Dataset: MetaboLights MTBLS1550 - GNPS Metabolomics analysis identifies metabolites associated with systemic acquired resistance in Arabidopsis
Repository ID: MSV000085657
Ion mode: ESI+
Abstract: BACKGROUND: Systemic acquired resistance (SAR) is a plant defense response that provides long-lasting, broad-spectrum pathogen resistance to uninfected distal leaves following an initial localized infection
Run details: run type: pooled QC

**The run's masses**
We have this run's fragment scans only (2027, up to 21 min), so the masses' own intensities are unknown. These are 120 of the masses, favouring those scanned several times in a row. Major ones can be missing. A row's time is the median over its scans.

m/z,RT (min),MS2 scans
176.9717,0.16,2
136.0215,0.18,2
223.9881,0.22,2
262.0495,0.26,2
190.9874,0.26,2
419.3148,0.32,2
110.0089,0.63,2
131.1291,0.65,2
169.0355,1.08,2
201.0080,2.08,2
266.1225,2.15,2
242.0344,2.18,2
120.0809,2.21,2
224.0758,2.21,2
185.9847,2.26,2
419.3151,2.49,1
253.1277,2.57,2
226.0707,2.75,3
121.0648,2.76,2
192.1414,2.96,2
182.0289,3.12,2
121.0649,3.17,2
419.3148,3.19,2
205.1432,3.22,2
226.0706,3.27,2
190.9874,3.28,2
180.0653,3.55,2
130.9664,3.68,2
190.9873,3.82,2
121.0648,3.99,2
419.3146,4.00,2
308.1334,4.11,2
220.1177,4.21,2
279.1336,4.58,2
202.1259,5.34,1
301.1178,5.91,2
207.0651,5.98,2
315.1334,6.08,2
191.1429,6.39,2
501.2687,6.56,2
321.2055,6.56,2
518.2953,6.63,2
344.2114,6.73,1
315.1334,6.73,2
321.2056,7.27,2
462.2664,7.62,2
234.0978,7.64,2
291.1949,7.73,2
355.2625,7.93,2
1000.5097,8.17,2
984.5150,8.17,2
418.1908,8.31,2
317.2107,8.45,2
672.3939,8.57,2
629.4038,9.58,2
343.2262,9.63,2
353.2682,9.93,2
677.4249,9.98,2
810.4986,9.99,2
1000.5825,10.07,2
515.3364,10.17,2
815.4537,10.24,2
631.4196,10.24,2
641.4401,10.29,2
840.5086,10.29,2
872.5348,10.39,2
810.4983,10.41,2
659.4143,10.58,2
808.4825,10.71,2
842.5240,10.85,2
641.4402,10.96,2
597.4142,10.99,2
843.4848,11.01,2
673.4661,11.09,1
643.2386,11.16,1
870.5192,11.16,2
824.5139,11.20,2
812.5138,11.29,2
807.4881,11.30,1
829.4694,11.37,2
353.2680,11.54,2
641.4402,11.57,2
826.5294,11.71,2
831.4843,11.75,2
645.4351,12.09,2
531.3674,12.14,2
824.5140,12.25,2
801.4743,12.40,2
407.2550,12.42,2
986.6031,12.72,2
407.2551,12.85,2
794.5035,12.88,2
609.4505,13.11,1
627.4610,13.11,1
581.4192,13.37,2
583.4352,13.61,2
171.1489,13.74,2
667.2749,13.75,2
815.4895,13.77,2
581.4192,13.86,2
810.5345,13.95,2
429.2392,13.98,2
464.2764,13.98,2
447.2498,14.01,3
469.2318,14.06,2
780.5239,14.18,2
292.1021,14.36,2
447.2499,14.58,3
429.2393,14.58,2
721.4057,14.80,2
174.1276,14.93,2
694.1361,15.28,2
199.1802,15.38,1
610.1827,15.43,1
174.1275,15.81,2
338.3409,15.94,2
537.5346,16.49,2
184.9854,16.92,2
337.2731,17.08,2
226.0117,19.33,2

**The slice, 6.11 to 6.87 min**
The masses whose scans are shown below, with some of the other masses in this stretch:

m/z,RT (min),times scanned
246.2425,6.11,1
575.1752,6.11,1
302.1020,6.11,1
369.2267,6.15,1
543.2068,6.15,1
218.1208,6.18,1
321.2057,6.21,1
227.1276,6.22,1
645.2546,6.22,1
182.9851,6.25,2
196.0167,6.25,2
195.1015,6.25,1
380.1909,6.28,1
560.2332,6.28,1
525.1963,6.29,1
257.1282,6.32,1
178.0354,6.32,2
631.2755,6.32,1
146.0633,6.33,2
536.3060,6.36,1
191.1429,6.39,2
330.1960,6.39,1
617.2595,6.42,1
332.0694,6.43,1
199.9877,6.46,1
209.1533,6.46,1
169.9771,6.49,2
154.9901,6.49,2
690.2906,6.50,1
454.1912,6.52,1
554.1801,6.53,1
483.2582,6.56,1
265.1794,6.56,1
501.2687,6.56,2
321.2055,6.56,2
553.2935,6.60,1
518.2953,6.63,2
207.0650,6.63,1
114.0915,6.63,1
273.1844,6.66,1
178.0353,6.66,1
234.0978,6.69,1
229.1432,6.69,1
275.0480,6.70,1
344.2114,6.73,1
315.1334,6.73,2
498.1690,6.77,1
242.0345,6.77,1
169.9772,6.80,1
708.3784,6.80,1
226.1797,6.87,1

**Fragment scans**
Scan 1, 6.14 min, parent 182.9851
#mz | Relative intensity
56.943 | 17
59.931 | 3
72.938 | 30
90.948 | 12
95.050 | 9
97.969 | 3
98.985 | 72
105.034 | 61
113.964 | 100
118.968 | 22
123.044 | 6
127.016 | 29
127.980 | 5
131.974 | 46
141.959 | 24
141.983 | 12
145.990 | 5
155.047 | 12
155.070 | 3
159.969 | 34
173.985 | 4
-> Likely inorganic or metal-containing ion. (p = 0.80)

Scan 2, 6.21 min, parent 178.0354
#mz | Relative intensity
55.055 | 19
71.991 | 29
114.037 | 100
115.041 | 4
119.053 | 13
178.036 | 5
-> [M+H]+ of sulforaphane (C6H11NOS2); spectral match. C[S+]([O-])CCCCN=C=S.
Fragment ions:
- 178.036: C6H12NOS2+ precursor
- 119.053: C5H11OS+ (*CCCC[S+](C)[O-])
- 114.037: C5H8NS+ (*CCCCN=C=S)
- 71.991: C2H2NS+
- 55.055: C4H7+

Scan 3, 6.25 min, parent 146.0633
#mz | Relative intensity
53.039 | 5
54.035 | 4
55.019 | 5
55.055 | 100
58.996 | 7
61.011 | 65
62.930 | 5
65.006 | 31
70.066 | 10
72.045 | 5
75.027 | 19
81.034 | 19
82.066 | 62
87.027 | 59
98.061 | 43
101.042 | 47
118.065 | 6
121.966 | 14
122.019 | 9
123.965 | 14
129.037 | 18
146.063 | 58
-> Tentatively 5-methylsulfinylpentyl nitrile, C[S+]([O-])CCCCC#N (C6H11NOS, [M+H]+). (p = 0.66).
Structure candidates for C6H11NOS [M+H]+, most likely first:
- 5-methylsulfinylpentyl nitrile, C[S+]([O-])CCCCC#N 0.66
- none of these 0.34
Fragment ions:
- 146.063: C6H12NOS+ precursor
- 129.037: C6H9OS+ (NH3 lost)
- 101.042: C5H9S+ (CH3NO lost)
- 98.061: C5H8NO+ (CH4S lost)
- 87.027: C4H7S+ (C2H5NO lost)
- 82.066: C5H8N+ (CH4OS lost)
- 81.034: C5H5O+
- 75.027: C3H7S+ (C3H5NO lost)
- 72.045: C3H6NO+ (C3H6S lost)
- 70.066: C4H8N+ (C2H4OS lost)
- 65.006: CH5OS+ (C5H7N lost)
- 61.011: C2H5S+ (C4H7NO lost)
- 58.996: C2H3S+ (C4H9NO lost)
- 55.055: C4H7+ (C2H5NOS lost)
- 55.019: C3H3O+ (C3H9NS lost)
- 53.039: C4H5+ (C2H7NOS lost)

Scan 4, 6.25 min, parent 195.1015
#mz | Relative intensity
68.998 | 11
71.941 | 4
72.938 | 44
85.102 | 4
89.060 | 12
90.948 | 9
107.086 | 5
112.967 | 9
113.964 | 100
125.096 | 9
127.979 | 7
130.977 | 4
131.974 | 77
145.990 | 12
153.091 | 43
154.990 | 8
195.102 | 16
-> Likely formula C11H14O3 ([M+H]+, ion C11H15O3+). Some main peaks are unassigned, so the spectrum may be mixed.

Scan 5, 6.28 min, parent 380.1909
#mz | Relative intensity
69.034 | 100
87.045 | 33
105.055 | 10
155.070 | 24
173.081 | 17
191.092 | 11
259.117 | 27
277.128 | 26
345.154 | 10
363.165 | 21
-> [M+NH4]+ of C16H26O9, probably CC(O)CC(=O)OC(C)CC(=O)OC(C)CC(=O)OC(C)CC(=O)O. (p = 0.77).
Structure candidates for C16H26O9 [M+NH4]+, most likely first:
- CC(O)CC(=O)OC(C)CC(=O)OC(C)CC(=O)OC(C)CC(=O)O 0.77
- none of these 0.23
Fragment ions:
- 363.165: C16H27O9+ (NH3 lost)
- 277.128: C12H21O7+
- 191.092: C8H15O5+
- 173.081: C8H13O4+
- 155.070: C8H11O3+
- 105.055: C4H9O3+
- 87.045: C4H7O2+
- 69.034: C4H5O+

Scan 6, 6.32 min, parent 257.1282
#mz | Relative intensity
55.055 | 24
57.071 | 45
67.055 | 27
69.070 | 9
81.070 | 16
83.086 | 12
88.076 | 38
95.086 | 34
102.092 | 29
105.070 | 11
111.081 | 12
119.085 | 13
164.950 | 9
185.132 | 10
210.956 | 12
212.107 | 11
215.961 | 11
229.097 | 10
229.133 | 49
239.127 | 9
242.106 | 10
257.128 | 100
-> Best ion formula, uncertain: C15H17N2O2+. (p = 0.55).
Fragment ions:
- 257.128: C15H17N2O2+ precursor
- 242.106: C14H14N2O2+•
- 229.133: C14H17N2O+ (CO lost)
- 229.097: C13H13N2O2+ (C2H4 lost)
- 212.107: C14H14NO+ (CH3NO lost)
- 185.132: C14H17+ (CN2O2 lost)
- 119.085: C9H11+
- 111.081: C7H11O+
- 105.070: C8H9+
- 102.092: C5H12NO+
- 95.086: C7H11+
- 88.076: C4H10NO+
- 83.086: C6H11+
- 81.070: C6H9+
- 69.070: C5H9+
- 67.055: C5H7+
- 57.071: C4H9+
- 55.055: C4H7+

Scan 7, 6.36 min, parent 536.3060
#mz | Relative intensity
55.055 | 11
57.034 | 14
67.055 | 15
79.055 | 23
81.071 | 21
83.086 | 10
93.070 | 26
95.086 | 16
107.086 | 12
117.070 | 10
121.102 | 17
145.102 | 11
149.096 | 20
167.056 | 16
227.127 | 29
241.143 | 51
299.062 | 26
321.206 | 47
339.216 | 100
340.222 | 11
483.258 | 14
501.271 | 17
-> Best ion formula, uncertain: C25H46NO11+. (p = 0.70).
Fragment ions:
- 501.271: C25H41O10+ (H2O + NH3 lost)
- 483.258: C25H39O9+ (2 H2O + NH3 lost)
- 339.216: C19H31O5+
- 299.062: C9H15O11+
- 241.143: C13H21O4+
- 227.127: C12H19O4+
- 167.056: C5H11O6+
- 149.096: C10H13O+
- 145.102: C11H13+
- 121.102: C9H13+
- 117.070: C9H9+
- 107.086: C8H11+
- 95.086: C7H11+
- 93.070: C7H9+
- 83.086: C6H11+
- 81.071: C6H9+
- 79.055: C6H7+
- 67.055: C5H7+
- 57.034: C3H5O+
- 55.055: C4H7+

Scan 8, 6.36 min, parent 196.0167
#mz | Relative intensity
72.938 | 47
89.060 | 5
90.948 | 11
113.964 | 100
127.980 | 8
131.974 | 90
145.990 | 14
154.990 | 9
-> Likely inorganic or metal-containing ion. (p = 0.80)

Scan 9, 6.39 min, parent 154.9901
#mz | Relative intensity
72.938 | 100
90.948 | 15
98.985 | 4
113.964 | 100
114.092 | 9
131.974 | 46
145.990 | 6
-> Likely inorganic or metal-containing ion. (p = 0.80)

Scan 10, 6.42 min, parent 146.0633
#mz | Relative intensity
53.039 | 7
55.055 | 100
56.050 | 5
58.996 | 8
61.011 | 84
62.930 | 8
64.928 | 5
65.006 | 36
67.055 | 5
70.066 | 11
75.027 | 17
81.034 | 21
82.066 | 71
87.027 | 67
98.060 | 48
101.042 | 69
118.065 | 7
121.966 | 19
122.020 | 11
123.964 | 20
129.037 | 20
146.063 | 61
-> Tentatively 5-methylsulfinylpentyl nitrile, C[S+]([O-])CCCCC#N (C6H11NOS, [M+H]+). (p = 0.65).
Structure candidates for C6H11NOS [M+H]+, most likely first:
- 5-methylsulfinylpentyl nitrile, C[S+]([O-])CCCCC#N 0.65
- none of these 0.35
Fragment ions:
- 146.063: C6H12NOS+ precursor
- 129.037: C6H9OS+ (NH3 lost)
- 101.042: C5H9S+ (CH3NO lost)
- 98.060: C5H8NO+ (CH4S lost)
- 87.027: C4H7S+ (C2H5NO lost)
- 82.066: C5H8N+ (CH4OS lost)
- 81.034: C5H5O+
- 75.027: C3H7S+ (C3H5NO lost)
- 70.066: C4H8N+ (C2H4OS lost)
- 67.055: C5H7+ (CH5NOS lost)
- 65.006: CH5OS+ (C5H7N lost)
- 61.011: C2H5S+ (C4H7NO lost)
- 58.996: C2H3S+ (C4H9NO lost)
- 56.050: C3H6N+ (C3H6OS lost)
- 55.055: C4H7+ (C2H5NOS lost)
- 53.039: C4H5+ (C2H7NOS lost)

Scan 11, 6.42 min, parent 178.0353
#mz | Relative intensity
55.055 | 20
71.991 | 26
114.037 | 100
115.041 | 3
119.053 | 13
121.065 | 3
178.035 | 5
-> sulforaphane, C6H11NOS2, [M+H]+, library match (level 2). SMILES C[S+]([O-])CCCCN=C=S.
Fragment ions:
- 178.035: C6H12NOS2+ precursor
- 119.053: C5H11OS+ (*CCCC[S+](C)[O-])
- 114.037: C5H8NS+ (*CCCCN=C=S)
- 71.991: C2H2NS+
- 55.055: C4H7+

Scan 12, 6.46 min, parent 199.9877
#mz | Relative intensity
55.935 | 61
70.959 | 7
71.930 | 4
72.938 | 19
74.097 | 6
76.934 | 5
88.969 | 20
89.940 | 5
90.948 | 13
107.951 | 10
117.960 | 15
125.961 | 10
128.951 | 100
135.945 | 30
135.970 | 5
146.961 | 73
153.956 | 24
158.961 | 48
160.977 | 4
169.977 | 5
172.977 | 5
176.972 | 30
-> Likely inorganic or metal-containing ion. (p = 0.80)

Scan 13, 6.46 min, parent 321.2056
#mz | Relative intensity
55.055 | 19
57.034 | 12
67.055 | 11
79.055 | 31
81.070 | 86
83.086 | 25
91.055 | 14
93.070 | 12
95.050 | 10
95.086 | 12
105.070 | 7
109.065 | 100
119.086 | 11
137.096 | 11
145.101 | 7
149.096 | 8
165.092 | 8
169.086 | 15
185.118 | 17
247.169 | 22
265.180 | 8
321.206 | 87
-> Composition C19H29O4+; not identified further. (p = 1.00).
Fragment ions:
- 321.206: C19H29O4+ precursor
- 265.180: C16H25O3+ (C3H4O lost)
- 247.169: C16H23O2+ (C3H6O2 lost)
- 185.118: C10H17O3+
- 169.086: C9H13O3+
- 165.092: C10H13O2+
- 149.096: C10H13O+
- 145.101: C11H13+
- 137.096: C9H13O+
- 119.086: C9H11+
- 109.065: C7H9O+
- 105.070: C8H9+
- 95.086: C7H11+
- 95.050: C6H7O+
- 93.070: C7H9+
- 91.055: C7H7+
- 83.086: C6H11+
- 81.070: C6H9+
- 79.055: C6H7+
- 67.055: C5H7+
- 57.034: C3H5O+
- 55.055: C4H7+

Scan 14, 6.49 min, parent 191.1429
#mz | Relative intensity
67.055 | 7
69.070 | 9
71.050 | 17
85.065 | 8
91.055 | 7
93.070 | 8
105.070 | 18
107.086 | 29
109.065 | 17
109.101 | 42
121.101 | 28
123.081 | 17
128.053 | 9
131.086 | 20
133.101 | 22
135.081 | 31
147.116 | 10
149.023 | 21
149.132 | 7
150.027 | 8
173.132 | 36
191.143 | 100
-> Composition C13H19O+; not identified further. (p = 1.00).
Fragment ions:
- 191.143: C13H19O+ precursor
- 173.132: C13H17+ (H2O lost)
- 149.132: C11H17+ (C2H2O lost)
- 135.081: C9H11O+ (C4H8 lost)
- 133.101: C10H13+ (C3H6O lost)
- 131.086: C10H11+ (C3H8O lost)
- 123.081: C8H11O+ (C5H8 lost)
- 121.101: C9H13+ (C4H6O lost)
- 109.101: C8H13+ (C5H6O lost)
- 109.065: C7H9O+ (C6H10 lost)
- 107.086: C8H11+ (C5H8O lost)
- 105.070: C8H9+ (C5H10O lost)
- 93.070: C7H9+ (C6H10O lost)
- 91.055: C7H7+
- 85.065: C5H9O+
- 71.050: C4H7O+
- 69.070: C5H9+
- 67.055: C5H7+

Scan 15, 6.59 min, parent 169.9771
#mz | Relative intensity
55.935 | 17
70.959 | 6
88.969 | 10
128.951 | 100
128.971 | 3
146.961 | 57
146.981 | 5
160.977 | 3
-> Likely inorganic or metal-containing ion. (p = 0.80)

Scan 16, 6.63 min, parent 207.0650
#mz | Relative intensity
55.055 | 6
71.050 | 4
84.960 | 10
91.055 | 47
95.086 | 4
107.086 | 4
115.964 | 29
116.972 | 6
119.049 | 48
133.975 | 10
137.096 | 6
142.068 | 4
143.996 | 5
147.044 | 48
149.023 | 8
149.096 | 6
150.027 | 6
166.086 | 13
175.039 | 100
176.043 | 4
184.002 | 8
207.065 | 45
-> [M+H-H2O]+ of C11H12O5, probably Sinapic acid, COc1cc(C=CC(=O)O)cc(OC)c1O. (p = 0.78).
Structure candidates for C11H12O5 [M+H-H2O]+, most likely first:
- Sinapic acid, COc1cc(C=CC(=O)O)cc(OC)c1O 0.78
- none of these 0.22
Fragment ions:
- 207.065: C11H11O4+ precursor
- 175.039: C10H7O3+ (CH4O lost)
- 149.023: C8H5O3+ (C3H6O lost)
- 147.044: C9H7O2+ coumaroyl acylium
- 119.049: C8H7O+ (C3H4O3 lost)
- 91.055: C7H7+ benzyl/tropylium
- 55.055: C4H7+

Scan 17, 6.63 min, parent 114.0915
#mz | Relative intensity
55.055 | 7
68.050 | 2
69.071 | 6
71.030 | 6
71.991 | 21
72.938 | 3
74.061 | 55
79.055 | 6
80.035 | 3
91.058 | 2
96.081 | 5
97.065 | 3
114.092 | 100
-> Composition C6H12NO+; not identified further. (p = 0.99).
Fragment ions:
- 114.092: C6H12NO+ precursor
- 97.065: C6H9O+ (NH3 lost)
- 96.081: C6H10N+ (H2O lost)
- 79.055: C6H7+ (H2O + NH3 lost)
- 74.061: C3H8NO+ (C3H4 lost)
- 69.071: C5H9+ (CH3NO lost)
- 68.050: C4H6N+ (C2H6O lost)
- 55.055: C4H7+ (C2H5NO lost)

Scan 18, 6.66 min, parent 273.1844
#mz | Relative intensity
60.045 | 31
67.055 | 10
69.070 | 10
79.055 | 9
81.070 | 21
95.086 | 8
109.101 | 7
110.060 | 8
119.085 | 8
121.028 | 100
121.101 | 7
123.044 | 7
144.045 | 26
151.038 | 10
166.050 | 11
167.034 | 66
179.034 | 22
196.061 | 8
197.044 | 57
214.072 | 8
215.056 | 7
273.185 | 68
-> Best ion formula, uncertain: C18H25O2+. Some main peaks are unassigned, so the spectrum may be mixed.

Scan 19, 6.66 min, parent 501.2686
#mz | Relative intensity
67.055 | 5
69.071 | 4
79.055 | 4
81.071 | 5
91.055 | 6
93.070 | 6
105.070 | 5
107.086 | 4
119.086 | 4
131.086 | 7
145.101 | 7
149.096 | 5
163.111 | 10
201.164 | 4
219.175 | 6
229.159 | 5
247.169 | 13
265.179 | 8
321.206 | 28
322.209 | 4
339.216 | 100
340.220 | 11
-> Likely formula C25H40O10 ([M+H]+, ion C25H41O10+). (p = 0.94).
Fragment ions:
- 339.216: C19H31O5+
- 321.206: C19H29O4+
- 247.169: C16H23O2+
- 229.159: C16H21O+
- 219.175: C15H23O+
- 201.164: C15H21+
- 163.111: C11H15O+
- 149.096: C10H13O+
- 145.101: C11H13+
- 131.086: C10H11+
- 119.086: C9H11+
- 105.070: C8H9+
- 93.070: C7H9+
- 91.055: C7H7+
- 81.071: C6H9+
- 79.055: C6H7+
- 69.071: C5H9+
- 67.055: C5H7+

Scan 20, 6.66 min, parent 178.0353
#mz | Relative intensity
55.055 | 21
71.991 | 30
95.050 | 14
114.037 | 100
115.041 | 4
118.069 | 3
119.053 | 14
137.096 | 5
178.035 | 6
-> Putatively sulforaphane (C6H11NOS2, [M+H]+): C(CCC[S+](C)[O-])N=C=S.
Fragment ions:
- 178.035: C6H12NOS2+ precursor
- 119.053: C5H11OS+ (*CCCC[S+](C)[O-])
- 118.069: C5H12NS+ (COS lost)
- 114.037: C5H8NS+ (*CCCCN=C=S)
- 71.991: C2H2NS+
- 55.055: C4H7+

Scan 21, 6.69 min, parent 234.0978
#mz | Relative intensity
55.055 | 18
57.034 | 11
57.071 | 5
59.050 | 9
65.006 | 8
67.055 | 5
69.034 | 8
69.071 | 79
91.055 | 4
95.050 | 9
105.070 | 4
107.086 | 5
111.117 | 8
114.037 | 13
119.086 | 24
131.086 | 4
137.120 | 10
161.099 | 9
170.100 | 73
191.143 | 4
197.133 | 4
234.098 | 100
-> Likely 1-isothiocyanato-8-methanesulfinyloctane, C[S+]([O-])CCCCCCCCN=C=S or a close isomer (C10H19NOS2, [M+H]+). (p = 0.85).
Structure candidates for C10H19NOS2 [M+H]+, most likely first:
- 1-isothiocyanato-8-methanesulfinyloctane, C[S+]([O-])CCCCCCCCN=C=S 0.39
- none of these 0.61
Fragment ions:
- 234.098: C10H20NOS2+ precursor
- 170.100: C9H16NS+ (CH4OS lost)
- 161.099: C8H17OS+ (C2H3NS lost)
- 119.086: C9H11+
- 114.037: C5H8NS+
- 111.117: C8H15+
- 107.086: C8H11+
- 105.070: C8H9+
- 95.050: C6H7O+
- 91.055: C7H7+
- 69.071: C5H9+
- 69.034: C4H5O+
- 67.055: C5H7+
- 65.006: CH5OS+
- 59.050: C3H7O+
- 57.071: C4H9+
- 57.034: C3H5O+
- 55.055: C4H7+

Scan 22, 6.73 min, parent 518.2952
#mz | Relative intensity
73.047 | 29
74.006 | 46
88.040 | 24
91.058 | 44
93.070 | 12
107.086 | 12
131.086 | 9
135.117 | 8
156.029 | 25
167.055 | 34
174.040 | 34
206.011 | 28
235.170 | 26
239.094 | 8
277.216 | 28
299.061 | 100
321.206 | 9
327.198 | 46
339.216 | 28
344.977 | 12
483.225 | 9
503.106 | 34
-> Comes out with scan 19, and the two masses fit one molecule, C25H40O10, as [M+H]+ there and [M+NH4]+ here. The ion is then C25H44NO10+.

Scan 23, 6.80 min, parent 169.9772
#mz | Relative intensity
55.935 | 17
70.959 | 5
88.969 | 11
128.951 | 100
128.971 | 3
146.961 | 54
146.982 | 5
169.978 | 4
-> Likely inorganic or metal-containing ion. (p = 0.80)

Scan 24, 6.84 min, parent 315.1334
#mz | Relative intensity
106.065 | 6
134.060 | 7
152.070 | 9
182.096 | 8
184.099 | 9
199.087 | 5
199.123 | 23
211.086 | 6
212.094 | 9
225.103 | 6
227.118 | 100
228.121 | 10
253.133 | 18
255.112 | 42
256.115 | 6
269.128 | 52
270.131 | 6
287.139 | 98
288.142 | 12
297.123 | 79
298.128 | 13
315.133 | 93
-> [M+H]+ of C17H18N2O4; a weak lead is C=CC1=C(C)C(=O)NC1=Cc1[nH]c(C=O)c(CCC(=O)O)c1C or something close to it. (p = 0.51).
Structure candidates for C17H18N2O4 [M+H]+, most likely first:
- C=CC1=C(C)C(=O)NC1=Cc1[nH]c(C=O)c(CCC(=O)O)c1C 0.27
- C=CC1=C(C)C(=Cc2[nH]c(C=O)c(CCC(=O)O)c2C)NC1=O 0.23
- none of these 0.50
Fragment ions:
- 315.133: C17H19N2O4+ precursor
- 297.123: C17H17N2O3+ (H2O lost)
- 287.139: C16H19N2O3+ (CO lost)
- 269.128: C16H17N2O2+ (CH2O2 lost)
- 227.118: C14H15N2O+ (C3H4O3 lost)
- 225.103: C14H13N2O+ (C3H6O3 lost)
- 211.086: C13H11N2O+
- 199.123: C13H15N2+
- 199.087: C12H11N2O+
- 182.096: C13H12N+
- 152.070: C8H10NO2+
- 134.060: C8H8NO+
- 106.065: C7H8N+

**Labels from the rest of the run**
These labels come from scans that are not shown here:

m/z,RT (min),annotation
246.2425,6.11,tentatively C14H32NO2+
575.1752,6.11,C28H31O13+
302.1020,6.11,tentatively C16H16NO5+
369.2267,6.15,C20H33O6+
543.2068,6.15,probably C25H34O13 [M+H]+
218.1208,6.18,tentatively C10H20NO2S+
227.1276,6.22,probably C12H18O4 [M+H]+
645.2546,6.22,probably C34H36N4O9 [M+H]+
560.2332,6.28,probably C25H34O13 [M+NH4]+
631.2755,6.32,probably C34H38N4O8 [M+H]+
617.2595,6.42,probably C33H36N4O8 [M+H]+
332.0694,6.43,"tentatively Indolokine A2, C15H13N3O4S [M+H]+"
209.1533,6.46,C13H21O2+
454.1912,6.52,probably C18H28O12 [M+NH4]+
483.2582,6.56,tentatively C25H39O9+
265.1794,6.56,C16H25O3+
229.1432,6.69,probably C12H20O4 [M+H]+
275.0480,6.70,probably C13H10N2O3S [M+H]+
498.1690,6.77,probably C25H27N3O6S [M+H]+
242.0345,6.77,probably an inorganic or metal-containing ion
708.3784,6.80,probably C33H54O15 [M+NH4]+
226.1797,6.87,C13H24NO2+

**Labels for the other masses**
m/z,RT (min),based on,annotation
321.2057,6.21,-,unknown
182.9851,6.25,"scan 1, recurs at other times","probably an inorganic or metal-containing ion (perhaps background, or a peak's tail)"
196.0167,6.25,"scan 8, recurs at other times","probably an inorganic or metal-containing ion (perhaps background, or a peak's tail)"
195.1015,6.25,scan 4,probably C11H14O3 [M+H]+ (the spectrum may be mixed)
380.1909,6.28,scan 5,"likely CC(O)CC(=O)OC(C)CC(=O)OC(C)CC(=O)OC(C)CC(=O)O, C16H26O9 [M+NH4]+"
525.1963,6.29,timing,probably [M+H-H2O]+ of the molecule that gives 560.2332 (C25H34O13)
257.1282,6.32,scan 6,tentatively C15H17N2O2+
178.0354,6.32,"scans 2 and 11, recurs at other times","putatively sulforaphane, C6H11NOS2 [M+H]+ (perhaps background, or a peak's tail)"
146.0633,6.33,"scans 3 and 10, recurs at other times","tentatively 5-methylsulfinylpentyl nitrile, C6H11NOS [M+H]+ (perhaps background, or a peak's tail)"
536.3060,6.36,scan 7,tentatively C25H46NO11+
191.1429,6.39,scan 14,C13H19O+
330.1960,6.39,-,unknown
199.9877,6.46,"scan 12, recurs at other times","probably an inorganic or metal-containing ion (perhaps background, or a peak's tail)"
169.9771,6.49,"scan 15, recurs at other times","probably an inorganic or metal-containing ion (perhaps background, or a peak's tail)"
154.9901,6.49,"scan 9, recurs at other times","probably an inorganic or metal-containing ion (perhaps background, or a peak's tail)"
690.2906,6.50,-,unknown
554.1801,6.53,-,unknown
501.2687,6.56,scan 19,probably C25H40O10 [M+H]+
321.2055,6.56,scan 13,C19H29O4+
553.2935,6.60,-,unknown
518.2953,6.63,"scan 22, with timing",probably [M+NH4]+ of the molecule that gives 501.2687 (C25H40O10)
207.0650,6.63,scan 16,"likely Sinapic acid, C11H12O5 [M+H-H2O]+"
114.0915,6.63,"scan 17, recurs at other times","C6H12NO+ (perhaps background, or a peak's tail)"
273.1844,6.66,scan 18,tentatively C18H25O2+ (the spectrum may be mixed)
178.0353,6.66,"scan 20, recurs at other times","putatively sulforaphane, C6H11NOS2 [M+H]+ (perhaps background, or a peak's tail)"
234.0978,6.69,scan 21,"likely 1-isothiocyanato-8-methanesulfinyloctane or an isomer, C10H19NOS2 [M+H]+"
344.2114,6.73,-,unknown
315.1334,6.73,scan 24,"tentatively C=CC1=C(C)C(=O)NC1=Cc1[nH]c(C=O)c(CCC(=O)O)c1C or an isomer, C17H18N2O4 [M+H]+"
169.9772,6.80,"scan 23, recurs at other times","probably an inorganic or metal-containing ion (perhaps background, or a peak's tail)"

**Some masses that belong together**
- At 6.28 min, 2 masses probably come from one molecule, C25H34O13: 560.2332 [M+NH4]+ and 525.1963 [M+H-H2O]+.
- At 6.56 min, 2 masses probably come from one molecule, C25H40O10: 501.2687 [M+H]+ and 518.2953 [M+NH4]+.